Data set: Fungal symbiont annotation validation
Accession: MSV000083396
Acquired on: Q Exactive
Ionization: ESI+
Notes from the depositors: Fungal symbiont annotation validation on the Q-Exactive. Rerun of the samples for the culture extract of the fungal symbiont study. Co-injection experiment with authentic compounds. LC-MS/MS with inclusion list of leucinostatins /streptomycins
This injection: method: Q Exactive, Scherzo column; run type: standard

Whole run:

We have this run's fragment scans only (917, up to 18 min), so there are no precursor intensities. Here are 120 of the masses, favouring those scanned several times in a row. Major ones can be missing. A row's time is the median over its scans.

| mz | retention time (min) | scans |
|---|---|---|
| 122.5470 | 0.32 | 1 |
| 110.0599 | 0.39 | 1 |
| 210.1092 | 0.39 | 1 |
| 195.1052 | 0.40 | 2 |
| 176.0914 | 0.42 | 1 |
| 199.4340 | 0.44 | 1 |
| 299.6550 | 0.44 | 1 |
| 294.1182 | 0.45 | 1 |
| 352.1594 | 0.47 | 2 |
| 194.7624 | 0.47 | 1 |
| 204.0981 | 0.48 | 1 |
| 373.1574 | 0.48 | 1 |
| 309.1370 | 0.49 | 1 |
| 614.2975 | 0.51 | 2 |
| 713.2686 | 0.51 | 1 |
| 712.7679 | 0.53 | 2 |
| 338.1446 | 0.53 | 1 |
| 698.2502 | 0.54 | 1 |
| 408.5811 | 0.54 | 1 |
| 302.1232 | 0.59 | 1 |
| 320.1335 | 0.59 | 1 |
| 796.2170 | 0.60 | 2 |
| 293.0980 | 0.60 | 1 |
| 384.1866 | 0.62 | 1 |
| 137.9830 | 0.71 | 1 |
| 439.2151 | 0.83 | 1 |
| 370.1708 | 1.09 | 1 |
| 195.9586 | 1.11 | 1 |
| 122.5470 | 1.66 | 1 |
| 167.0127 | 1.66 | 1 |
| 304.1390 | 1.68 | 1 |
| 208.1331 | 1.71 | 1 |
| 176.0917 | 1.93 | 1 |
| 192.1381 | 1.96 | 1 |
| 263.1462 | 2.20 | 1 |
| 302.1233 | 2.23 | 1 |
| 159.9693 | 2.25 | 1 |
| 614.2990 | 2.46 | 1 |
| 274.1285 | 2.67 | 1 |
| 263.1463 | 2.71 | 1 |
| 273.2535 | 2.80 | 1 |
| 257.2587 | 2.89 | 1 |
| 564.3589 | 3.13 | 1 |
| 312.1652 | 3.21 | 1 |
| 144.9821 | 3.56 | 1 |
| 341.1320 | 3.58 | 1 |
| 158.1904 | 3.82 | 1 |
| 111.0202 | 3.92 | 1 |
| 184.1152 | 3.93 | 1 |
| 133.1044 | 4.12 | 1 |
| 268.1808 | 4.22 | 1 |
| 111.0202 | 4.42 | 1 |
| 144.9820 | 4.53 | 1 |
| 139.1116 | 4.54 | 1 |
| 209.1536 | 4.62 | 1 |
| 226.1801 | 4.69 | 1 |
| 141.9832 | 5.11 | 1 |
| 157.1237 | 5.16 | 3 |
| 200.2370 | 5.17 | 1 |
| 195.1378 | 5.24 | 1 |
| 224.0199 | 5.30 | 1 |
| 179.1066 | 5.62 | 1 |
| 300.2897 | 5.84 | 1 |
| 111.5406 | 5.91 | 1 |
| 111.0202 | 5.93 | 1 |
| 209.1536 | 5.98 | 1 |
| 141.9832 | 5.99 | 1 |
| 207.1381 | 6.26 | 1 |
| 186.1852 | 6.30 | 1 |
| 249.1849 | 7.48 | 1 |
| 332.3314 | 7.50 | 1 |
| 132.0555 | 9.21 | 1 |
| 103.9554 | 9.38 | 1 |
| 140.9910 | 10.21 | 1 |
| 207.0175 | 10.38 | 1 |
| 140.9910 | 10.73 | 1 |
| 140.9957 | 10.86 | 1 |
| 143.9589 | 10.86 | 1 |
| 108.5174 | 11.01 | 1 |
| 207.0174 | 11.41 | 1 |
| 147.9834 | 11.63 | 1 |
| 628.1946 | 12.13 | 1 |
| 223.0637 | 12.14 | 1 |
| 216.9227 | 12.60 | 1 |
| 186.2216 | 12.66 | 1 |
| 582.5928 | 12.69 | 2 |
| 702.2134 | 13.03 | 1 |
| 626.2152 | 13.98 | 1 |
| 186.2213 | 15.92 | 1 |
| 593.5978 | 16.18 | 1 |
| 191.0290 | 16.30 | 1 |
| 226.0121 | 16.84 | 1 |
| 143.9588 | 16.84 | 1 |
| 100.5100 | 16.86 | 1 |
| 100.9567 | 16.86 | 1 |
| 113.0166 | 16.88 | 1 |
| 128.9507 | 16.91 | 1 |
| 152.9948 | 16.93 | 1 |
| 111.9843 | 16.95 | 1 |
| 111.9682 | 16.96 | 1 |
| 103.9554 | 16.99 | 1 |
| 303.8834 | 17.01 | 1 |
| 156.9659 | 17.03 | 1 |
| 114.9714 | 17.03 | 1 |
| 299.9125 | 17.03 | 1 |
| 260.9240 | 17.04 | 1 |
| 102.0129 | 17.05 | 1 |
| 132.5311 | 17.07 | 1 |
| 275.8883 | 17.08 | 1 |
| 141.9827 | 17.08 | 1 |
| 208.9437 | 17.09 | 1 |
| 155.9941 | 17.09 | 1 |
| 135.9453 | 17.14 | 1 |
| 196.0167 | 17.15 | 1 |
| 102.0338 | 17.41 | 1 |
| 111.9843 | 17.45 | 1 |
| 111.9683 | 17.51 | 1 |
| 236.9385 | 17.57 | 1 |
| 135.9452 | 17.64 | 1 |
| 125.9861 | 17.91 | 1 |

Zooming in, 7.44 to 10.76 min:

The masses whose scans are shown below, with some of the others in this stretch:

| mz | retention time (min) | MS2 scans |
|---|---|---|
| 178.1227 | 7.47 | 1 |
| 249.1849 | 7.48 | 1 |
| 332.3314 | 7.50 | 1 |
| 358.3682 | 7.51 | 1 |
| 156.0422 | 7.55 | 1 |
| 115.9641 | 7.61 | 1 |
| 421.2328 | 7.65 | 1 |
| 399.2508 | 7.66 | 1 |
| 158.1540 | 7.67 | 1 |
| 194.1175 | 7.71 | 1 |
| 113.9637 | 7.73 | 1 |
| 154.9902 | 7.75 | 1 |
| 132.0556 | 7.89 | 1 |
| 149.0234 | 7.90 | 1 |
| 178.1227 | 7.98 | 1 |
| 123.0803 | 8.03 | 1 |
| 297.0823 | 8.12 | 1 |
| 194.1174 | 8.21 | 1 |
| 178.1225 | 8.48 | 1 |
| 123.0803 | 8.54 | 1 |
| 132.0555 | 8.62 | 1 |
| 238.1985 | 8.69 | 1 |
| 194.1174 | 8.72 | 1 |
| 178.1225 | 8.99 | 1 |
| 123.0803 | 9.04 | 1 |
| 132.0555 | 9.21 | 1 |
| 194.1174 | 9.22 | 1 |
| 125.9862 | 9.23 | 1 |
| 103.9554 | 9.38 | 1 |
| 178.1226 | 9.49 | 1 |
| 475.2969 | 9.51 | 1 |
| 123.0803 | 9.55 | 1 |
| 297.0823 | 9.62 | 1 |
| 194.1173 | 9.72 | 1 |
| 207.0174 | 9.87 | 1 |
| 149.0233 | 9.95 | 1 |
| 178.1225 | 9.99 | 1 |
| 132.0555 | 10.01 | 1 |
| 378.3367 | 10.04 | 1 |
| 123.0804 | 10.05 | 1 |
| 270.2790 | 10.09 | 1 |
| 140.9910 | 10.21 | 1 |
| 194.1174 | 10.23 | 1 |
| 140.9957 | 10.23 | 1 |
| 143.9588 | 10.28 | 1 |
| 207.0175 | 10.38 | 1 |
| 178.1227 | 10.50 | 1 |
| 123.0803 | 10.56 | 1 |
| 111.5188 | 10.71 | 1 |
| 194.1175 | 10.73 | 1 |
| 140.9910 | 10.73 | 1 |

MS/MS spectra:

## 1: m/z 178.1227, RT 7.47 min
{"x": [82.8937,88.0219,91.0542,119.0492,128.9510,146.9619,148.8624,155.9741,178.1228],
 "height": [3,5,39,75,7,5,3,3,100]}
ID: Composition C11H16NO+; not identified further. (p = 1.00).
Peaks: 178.1228 C11H16NO+ (precursor); 119.0492 C8H7O+ (C3H9N lost); 91.0542 C7H7+ (C4H9NO lost)

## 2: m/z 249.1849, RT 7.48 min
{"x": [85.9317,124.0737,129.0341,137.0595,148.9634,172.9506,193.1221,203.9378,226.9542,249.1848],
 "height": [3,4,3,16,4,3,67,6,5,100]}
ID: Tentatively 3',5'-Bis(tert-butyl)-4'-hydroxyacetophenone, CC(=O)c1cc(C(C)(C)C)c(O)c(C(C)(C)C)c1 (C16H24O2, [M+H]+). (p = 0.55).
Peaks: 249.1848 C16H25O2+ (precursor); 193.1221 C12H17O2+ (C4H8 lost); 137.0595 C8H9O2+
Chance of each structure for C16H24O2 [M+H]+: 0.55 3',5'-Bis(tert-butyl)-4'-hydroxyacetophenone, CC(=O)c1cc(C(C)(C)C)c(O)c(C(C)(C)C)c1; 0.45 something else

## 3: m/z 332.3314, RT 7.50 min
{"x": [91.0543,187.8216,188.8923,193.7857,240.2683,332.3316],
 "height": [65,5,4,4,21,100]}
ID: Tentatively Benzyl-dimethyl-tetradecylammonium, CCCCCCCCCCCCCC[N+](C)(C)Cc1ccccc1 or a related isomer (C23H42N, [M]+). (p = 0.60).
Peaks: 332.3316 C23H42N+ (precursor); 240.2683 C16H34N+ (C7H8 lost); 91.0543 C7H7+

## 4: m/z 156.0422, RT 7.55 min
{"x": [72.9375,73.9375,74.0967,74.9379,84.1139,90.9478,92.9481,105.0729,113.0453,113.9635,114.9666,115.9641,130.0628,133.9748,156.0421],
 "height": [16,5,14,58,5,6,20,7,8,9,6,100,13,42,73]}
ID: Reads as inorganic or metal-containing ion. (p = 0.80)

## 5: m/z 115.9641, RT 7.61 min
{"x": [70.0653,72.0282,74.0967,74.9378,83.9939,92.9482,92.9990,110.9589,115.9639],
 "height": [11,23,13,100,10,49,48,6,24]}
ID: No annotation.

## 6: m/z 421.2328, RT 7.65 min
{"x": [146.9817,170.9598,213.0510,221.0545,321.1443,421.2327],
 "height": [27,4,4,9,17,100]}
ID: Likely Tri(butoxyethyl)phosphate, CCCCOCCOP(=O)(OCCOCCCC)OCCOCCCC (C18H39O7P, [M+Na]+). (p = 0.72).
Peaks: 421.2327 C18H39NaO7P+ (precursor); 321.1443 C12H27NaO6P+; 221.0545 C6H15NaO5P+; 146.9817 C2H5NaO4P+
Chance of each structure for C18H39O7P [M+Na]+: 0.77 Tri(butoxyethyl)phosphate, CCCCOCCOP(=O)(OCCOCCCC)OCCOCCCC; 0.23 something else

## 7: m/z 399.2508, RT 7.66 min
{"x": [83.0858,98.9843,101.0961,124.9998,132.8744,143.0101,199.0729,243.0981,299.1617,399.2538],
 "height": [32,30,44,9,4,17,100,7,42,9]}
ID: Appears at about the same time as scan 6, and the two masses fit one molecule, C18H39O7P, as [M+Na]+ there and [M+H]+ here. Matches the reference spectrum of Tri(butoxyethyl)phosphate. Formula C18H39O7P, ion [M+H]+, structure CCCCOCCOP(=O)(OCCOCCCC)OCCOCCCC.
Peaks: 399.2538 C18H40O7P+ (precursor); 299.1617 C12H28O6P+; 243.0981 C8H20O6P+; 199.0729 C6H16O5P+; 143.0101 C2H8O5P+; 124.9998 C2H6O4P+; 101.0961 C6H13O+; 98.9843 H4O4P+; 83.0858 C6H11+

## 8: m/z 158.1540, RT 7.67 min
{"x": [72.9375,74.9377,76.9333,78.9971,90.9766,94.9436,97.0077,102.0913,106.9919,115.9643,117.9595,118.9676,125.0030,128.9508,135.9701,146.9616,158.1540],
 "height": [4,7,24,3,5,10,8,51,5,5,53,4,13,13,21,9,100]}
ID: C9H20NO+; most likely C9H19NO as [M+H]+. No structure assigned.

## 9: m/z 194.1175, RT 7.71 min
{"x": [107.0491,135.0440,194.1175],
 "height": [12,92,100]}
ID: Composition C11H16NO2+; not identified further. (p = 0.99).
Peaks: 194.1175 C11H16NO2+ (precursor); 135.0440 C8H7O2+ (C3H9N lost); 107.0491 C7H7O+ (C4H9NO lost)

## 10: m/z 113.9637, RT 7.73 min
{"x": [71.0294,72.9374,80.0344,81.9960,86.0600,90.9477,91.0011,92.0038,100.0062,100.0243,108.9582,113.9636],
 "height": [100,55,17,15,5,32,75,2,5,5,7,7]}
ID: Likely iron adduct ion: FeC2H4NO+. This scan alone may not settle the call. (p = 0.95)

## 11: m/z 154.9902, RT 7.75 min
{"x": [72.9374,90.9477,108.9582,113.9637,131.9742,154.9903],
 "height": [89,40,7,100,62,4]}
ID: Reads as inorganic or metal-containing ion. (p = 0.80)

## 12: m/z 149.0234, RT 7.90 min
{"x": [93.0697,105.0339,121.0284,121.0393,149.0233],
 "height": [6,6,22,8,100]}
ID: Composition C8H5O3+; not identified further. (p = 0.99).
Peaks: 149.0233 C8H5O3+ (precursor); 121.0284 C7H5O2+ (CO lost); 105.0339 C7H5O+ (CO2 lost)

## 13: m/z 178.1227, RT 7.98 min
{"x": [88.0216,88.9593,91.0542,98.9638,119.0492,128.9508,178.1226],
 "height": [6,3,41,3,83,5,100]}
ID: Composition C11H16NO+; not identified further. (p = 1.00).
Peaks: 178.1226 C11H16NO+ (precursor); 119.0492 C8H7O+ (C3H9N lost); 91.0542 C7H7+ (C4H9NO lost)

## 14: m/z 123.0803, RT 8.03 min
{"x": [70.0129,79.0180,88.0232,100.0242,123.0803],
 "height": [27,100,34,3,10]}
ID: C8H11O+; most likely C8H10O as [M+H]+. No structure assigned. (p = 0.96).
Peaks: 123.0803 C8H11O+ (precursor); 79.0180 C5H3O+ (C3H8 lost)

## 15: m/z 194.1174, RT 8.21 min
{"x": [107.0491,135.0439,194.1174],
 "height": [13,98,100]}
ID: Composition C11H16NO2+; not identified further. (p = 0.99).
Peaks: 194.1174 C11H16NO2+ (precursor); 135.0439 C8H7O2+ (C3H9N lost); 107.0491 C7H7O+ (C4H9NO lost)

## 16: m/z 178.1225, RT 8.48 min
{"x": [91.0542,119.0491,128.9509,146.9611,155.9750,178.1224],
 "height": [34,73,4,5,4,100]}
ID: Composition C11H16NO+; not identified further. (p = 1.00).
Peaks: 178.1224 C11H16NO+ (precursor); 119.0491 C8H7O+ (C3H9N lost); 91.0542 C7H7+ (C4H9NO lost)

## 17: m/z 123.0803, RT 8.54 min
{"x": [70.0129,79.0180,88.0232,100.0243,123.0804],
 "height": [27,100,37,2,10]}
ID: C8H11O+; most likely C8H10O as [M+H]+. No structure assigned. (p = 0.92).
Peaks: 123.0804 C8H11O+ (precursor); 79.0180 C5H3O+ (C3H8 lost)
Chance of each structure for C8H10O [M+H]+: 0.28 4-Methylbenzyl alcohol, Cc1ccc(CO)cc1; 0.72 something else

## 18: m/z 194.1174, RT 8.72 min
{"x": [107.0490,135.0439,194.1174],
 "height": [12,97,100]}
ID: Composition C11H16NO2+; not identified further. (p = 0.99).
Peaks: 194.1174 C11H16NO2+ (precursor); 135.0439 C8H7O2+ (C3H9N lost); 107.0490 C7H7O+ (C4H9NO lost)

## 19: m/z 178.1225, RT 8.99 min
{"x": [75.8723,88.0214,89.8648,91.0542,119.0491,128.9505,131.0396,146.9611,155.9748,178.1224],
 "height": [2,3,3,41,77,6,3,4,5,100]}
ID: Composition C11H16NO+; not identified further. (p = 1.00).
Peaks: 178.1224 C11H16NO+ (precursor); 119.0491 C8H7O+ (C3H9N lost); 91.0542 C7H7+ (C4H9NO lost)

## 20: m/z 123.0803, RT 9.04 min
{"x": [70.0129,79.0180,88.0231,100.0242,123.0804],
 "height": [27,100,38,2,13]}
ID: C8H11O+; most likely C8H10O as [M+H]+. No structure assigned. (p = 0.91).
Peaks: 123.0804 C8H11O+ (precursor); 79.0180 C5H3O+ (C3H8 lost)
Chance of each structure for C8H10O [M+H]+: 0.28 4-Methylbenzyl alcohol, Cc1ccc(CO)cc1; 0.72 something else

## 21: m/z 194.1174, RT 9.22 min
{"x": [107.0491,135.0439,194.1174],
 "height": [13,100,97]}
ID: Composition C11H16NO2+; not identified further. (p = 0.99).
Peaks: 194.1174 C11H16NO2+ (precursor); 135.0439 C8H7O2+ (C3H9N lost); 107.0491 C7H7O+ (C4H9NO lost)

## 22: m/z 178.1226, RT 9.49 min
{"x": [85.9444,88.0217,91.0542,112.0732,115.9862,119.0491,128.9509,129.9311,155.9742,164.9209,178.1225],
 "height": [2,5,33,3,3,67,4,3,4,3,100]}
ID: Composition C11H16NO+; not identified further. (p = 1.00).
Peaks: 178.1225 C11H16NO+ (precursor); 119.0491 C8H7O+ (C3H9N lost); 91.0542 C7H7+ (C4H9NO lost)

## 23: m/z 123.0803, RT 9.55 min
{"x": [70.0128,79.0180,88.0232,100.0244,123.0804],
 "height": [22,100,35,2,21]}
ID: C8H11O+; most likely C8H10O as [M+H]+. No structure assigned. (p = 0.96).
Peaks: 123.0804 C8H11O+ (precursor); 79.0180 C5H3O+ (C3H8 lost)

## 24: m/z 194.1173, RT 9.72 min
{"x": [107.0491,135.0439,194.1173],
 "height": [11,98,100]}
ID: Composition C11H16NO2+; not identified further. (p = 0.98).
Peaks: 194.1173 C11H16NO2+ (precursor); 135.0439 C8H7O2+ (C3H9N lost); 107.0491 C7H7O+ (C4H9NO lost)

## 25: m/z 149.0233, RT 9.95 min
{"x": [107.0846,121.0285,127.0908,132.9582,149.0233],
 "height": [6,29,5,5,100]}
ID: Composition C8H5O3+; not identified further. (p = 0.96).
Peaks: 149.0233 C8H5O3+ (precursor); 121.0285 C7H5O2+ (CO lost)

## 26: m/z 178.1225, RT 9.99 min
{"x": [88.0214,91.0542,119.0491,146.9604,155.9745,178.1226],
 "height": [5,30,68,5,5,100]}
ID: Composition C11H16NO+; not identified further. (p = 1.00).
Peaks: 178.1226 C11H16NO+ (precursor); 119.0491 C8H7O+ (C3H9N lost); 91.0542 C7H7+ (C4H9NO lost)
Chance of each structure for C11H16NO [M]+: 0.15 trimethyl(phenacyl)azanium, C[N+](C)(C)CC(=O)c1ccccc1; 0.05 (2-formylphenyl)methyl-trimethylazanium, C[N+](C)(C)Cc1ccccc1C=O; 0.80 something else

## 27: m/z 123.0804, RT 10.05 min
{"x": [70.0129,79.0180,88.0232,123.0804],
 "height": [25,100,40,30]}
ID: C8H11O+; most likely C8H10O as [M+H]+. No structure assigned. (p = 0.96).
Peaks: 123.0804 C8H11O+ (precursor); 79.0180 C5H3O+ (C3H8 lost)

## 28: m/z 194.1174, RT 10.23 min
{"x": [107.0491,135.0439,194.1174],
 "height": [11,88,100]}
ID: Composition C11H16NO2+; not identified further. (p = 0.99).
Peaks: 194.1174 C11H16NO2+ (precursor); 135.0439 C8H7O2+ (C3H9N lost); 107.0491 C7H7O+ (C4H9NO lost)

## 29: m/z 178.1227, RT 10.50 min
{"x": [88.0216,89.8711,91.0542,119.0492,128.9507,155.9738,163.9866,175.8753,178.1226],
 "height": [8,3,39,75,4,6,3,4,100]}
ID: Composition C11H16NO+; not identified further. (p = 1.00).
Peaks: 178.1226 C11H16NO+ (precursor); 119.0492 C8H7O+ (C3H9N lost); 91.0542 C7H7+ (C4H9NO lost)

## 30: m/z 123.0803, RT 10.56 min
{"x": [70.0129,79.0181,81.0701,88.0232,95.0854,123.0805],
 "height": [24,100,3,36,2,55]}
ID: C8H11O+; most likely C8H10O as [M+H]+. No structure assigned. (p = 0.96).
Peaks: 123.0805 C8H11O+ (precursor); 79.0181 C5H3O+ (C3H8 lost)

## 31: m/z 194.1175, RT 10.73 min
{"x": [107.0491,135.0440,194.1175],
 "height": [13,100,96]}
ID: Composition C11H16NO2+; not identified further. (p = 0.99).
Peaks: 194.1175 C11H16NO2+ (precursor); 135.0440 C8H7O2+ (C3H9N lost); 107.0491 C7H7O+ (C4H9NO lost)

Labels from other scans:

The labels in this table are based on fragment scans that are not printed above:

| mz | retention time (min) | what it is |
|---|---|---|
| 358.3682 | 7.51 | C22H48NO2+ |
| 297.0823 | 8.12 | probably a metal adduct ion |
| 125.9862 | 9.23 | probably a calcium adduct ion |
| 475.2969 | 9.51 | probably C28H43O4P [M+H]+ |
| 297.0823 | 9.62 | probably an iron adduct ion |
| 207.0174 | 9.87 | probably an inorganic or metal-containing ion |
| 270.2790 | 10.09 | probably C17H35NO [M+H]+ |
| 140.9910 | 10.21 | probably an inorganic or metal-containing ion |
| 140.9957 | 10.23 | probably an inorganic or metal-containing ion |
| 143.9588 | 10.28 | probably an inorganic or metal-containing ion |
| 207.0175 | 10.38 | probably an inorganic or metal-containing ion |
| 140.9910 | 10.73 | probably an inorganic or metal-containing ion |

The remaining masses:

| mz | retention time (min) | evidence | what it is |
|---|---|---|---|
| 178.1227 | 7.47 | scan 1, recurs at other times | C11H16NO+ (perhaps background, or a peak's tail) |
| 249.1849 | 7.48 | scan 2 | tentatively 3',5'-Bis(tert-butyl)-4'-hydroxyacetophenone, C16H24O2 [M+H]+, usually a lab contaminant |
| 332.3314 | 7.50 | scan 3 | tentatively Benzyl-dimethyl-tetradecylammonium or an isomer, C23H42N [M]+, usually a lab contaminant |
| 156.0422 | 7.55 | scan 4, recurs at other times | probably an inorganic or metal-containing ion (perhaps background, or a peak's tail) |
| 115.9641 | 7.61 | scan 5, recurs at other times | unknown (perhaps background, or a peak's tail) |
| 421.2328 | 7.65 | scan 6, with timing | probably [M+Na]+ of the molecule that gives 399.2508 (putatively Tri(butoxyethyl)phosphate), usually a lab contaminant |
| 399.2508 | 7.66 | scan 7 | putatively Tri(butoxyethyl)phosphate, C18H39O7P [M+H]+, usually a lab contaminant |
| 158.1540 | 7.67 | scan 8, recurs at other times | probably C9H19NO [M+H]+ (perhaps background, or a peak's tail) |
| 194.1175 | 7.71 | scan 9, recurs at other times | C11H16NO2+ (perhaps background, or a peak's tail) |
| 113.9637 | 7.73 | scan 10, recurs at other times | probably an iron adduct ion (perhaps background, or a peak's tail) |
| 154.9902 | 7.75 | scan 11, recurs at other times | probably an inorganic or metal-containing ion (perhaps background, or a peak's tail) |
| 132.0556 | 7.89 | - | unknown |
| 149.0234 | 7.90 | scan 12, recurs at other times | C8H5O3+ (perhaps background, or a peak's tail) |
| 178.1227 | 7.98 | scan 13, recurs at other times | C11H16NO+ (perhaps background, or a peak's tail) |
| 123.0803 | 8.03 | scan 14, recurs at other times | probably C8H10O [M+H]+ (perhaps background, or a peak's tail) |
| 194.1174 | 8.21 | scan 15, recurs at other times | C11H16NO2+ (perhaps background, or a peak's tail) |
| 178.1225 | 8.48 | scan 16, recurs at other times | C11H16NO+ (perhaps background, or a peak's tail) |
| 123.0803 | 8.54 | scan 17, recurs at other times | probably C8H10O [M+H]+ (perhaps background, or a peak's tail) |
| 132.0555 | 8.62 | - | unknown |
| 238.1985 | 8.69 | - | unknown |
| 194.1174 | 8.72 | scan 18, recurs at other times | C11H16NO2+ (perhaps background, or a peak's tail) |
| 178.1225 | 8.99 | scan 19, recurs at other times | C11H16NO+ (perhaps background, or a peak's tail) |
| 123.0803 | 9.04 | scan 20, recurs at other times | probably C8H10O [M+H]+ (perhaps background, or a peak's tail) |
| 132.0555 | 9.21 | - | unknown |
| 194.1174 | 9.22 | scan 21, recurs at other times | C11H16NO2+ (perhaps background, or a peak's tail) |
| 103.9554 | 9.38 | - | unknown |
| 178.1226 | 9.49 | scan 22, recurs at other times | C11H16NO+ (perhaps background, or a peak's tail) |
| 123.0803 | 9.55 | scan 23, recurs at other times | probably C8H10O [M+H]+ (perhaps background, or a peak's tail) |
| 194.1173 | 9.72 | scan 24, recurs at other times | C11H16NO2+ (perhaps background, or a peak's tail) |
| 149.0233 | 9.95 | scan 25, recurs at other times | C8H5O3+ (perhaps background, or a peak's tail) |
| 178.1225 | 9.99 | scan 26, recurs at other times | C11H16NO+ (perhaps background, or a peak's tail) |
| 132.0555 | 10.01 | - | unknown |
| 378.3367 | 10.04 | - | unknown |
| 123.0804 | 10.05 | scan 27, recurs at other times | probably C8H10O [M+H]+ (perhaps background, or a peak's tail) |
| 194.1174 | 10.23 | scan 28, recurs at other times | C11H16NO2+ (perhaps background, or a peak's tail) |
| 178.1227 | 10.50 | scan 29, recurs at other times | C11H16NO+ (perhaps background, or a peak's tail) |
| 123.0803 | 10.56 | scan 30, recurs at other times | probably C8H10O [M+H]+ (perhaps background, or a peak's tail) |
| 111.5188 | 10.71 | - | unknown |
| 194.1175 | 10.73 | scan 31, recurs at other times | C11H16NO2+ (perhaps background, or a peak's tail) |

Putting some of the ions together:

- At 7.66 min, 2 masses probably come from one molecule, putatively Tri(butoxyethyl)phosphate (C18H39O7P), usually a lab contaminant: 399.2508 [M+H]+ and 421.2328 [M+Na]+.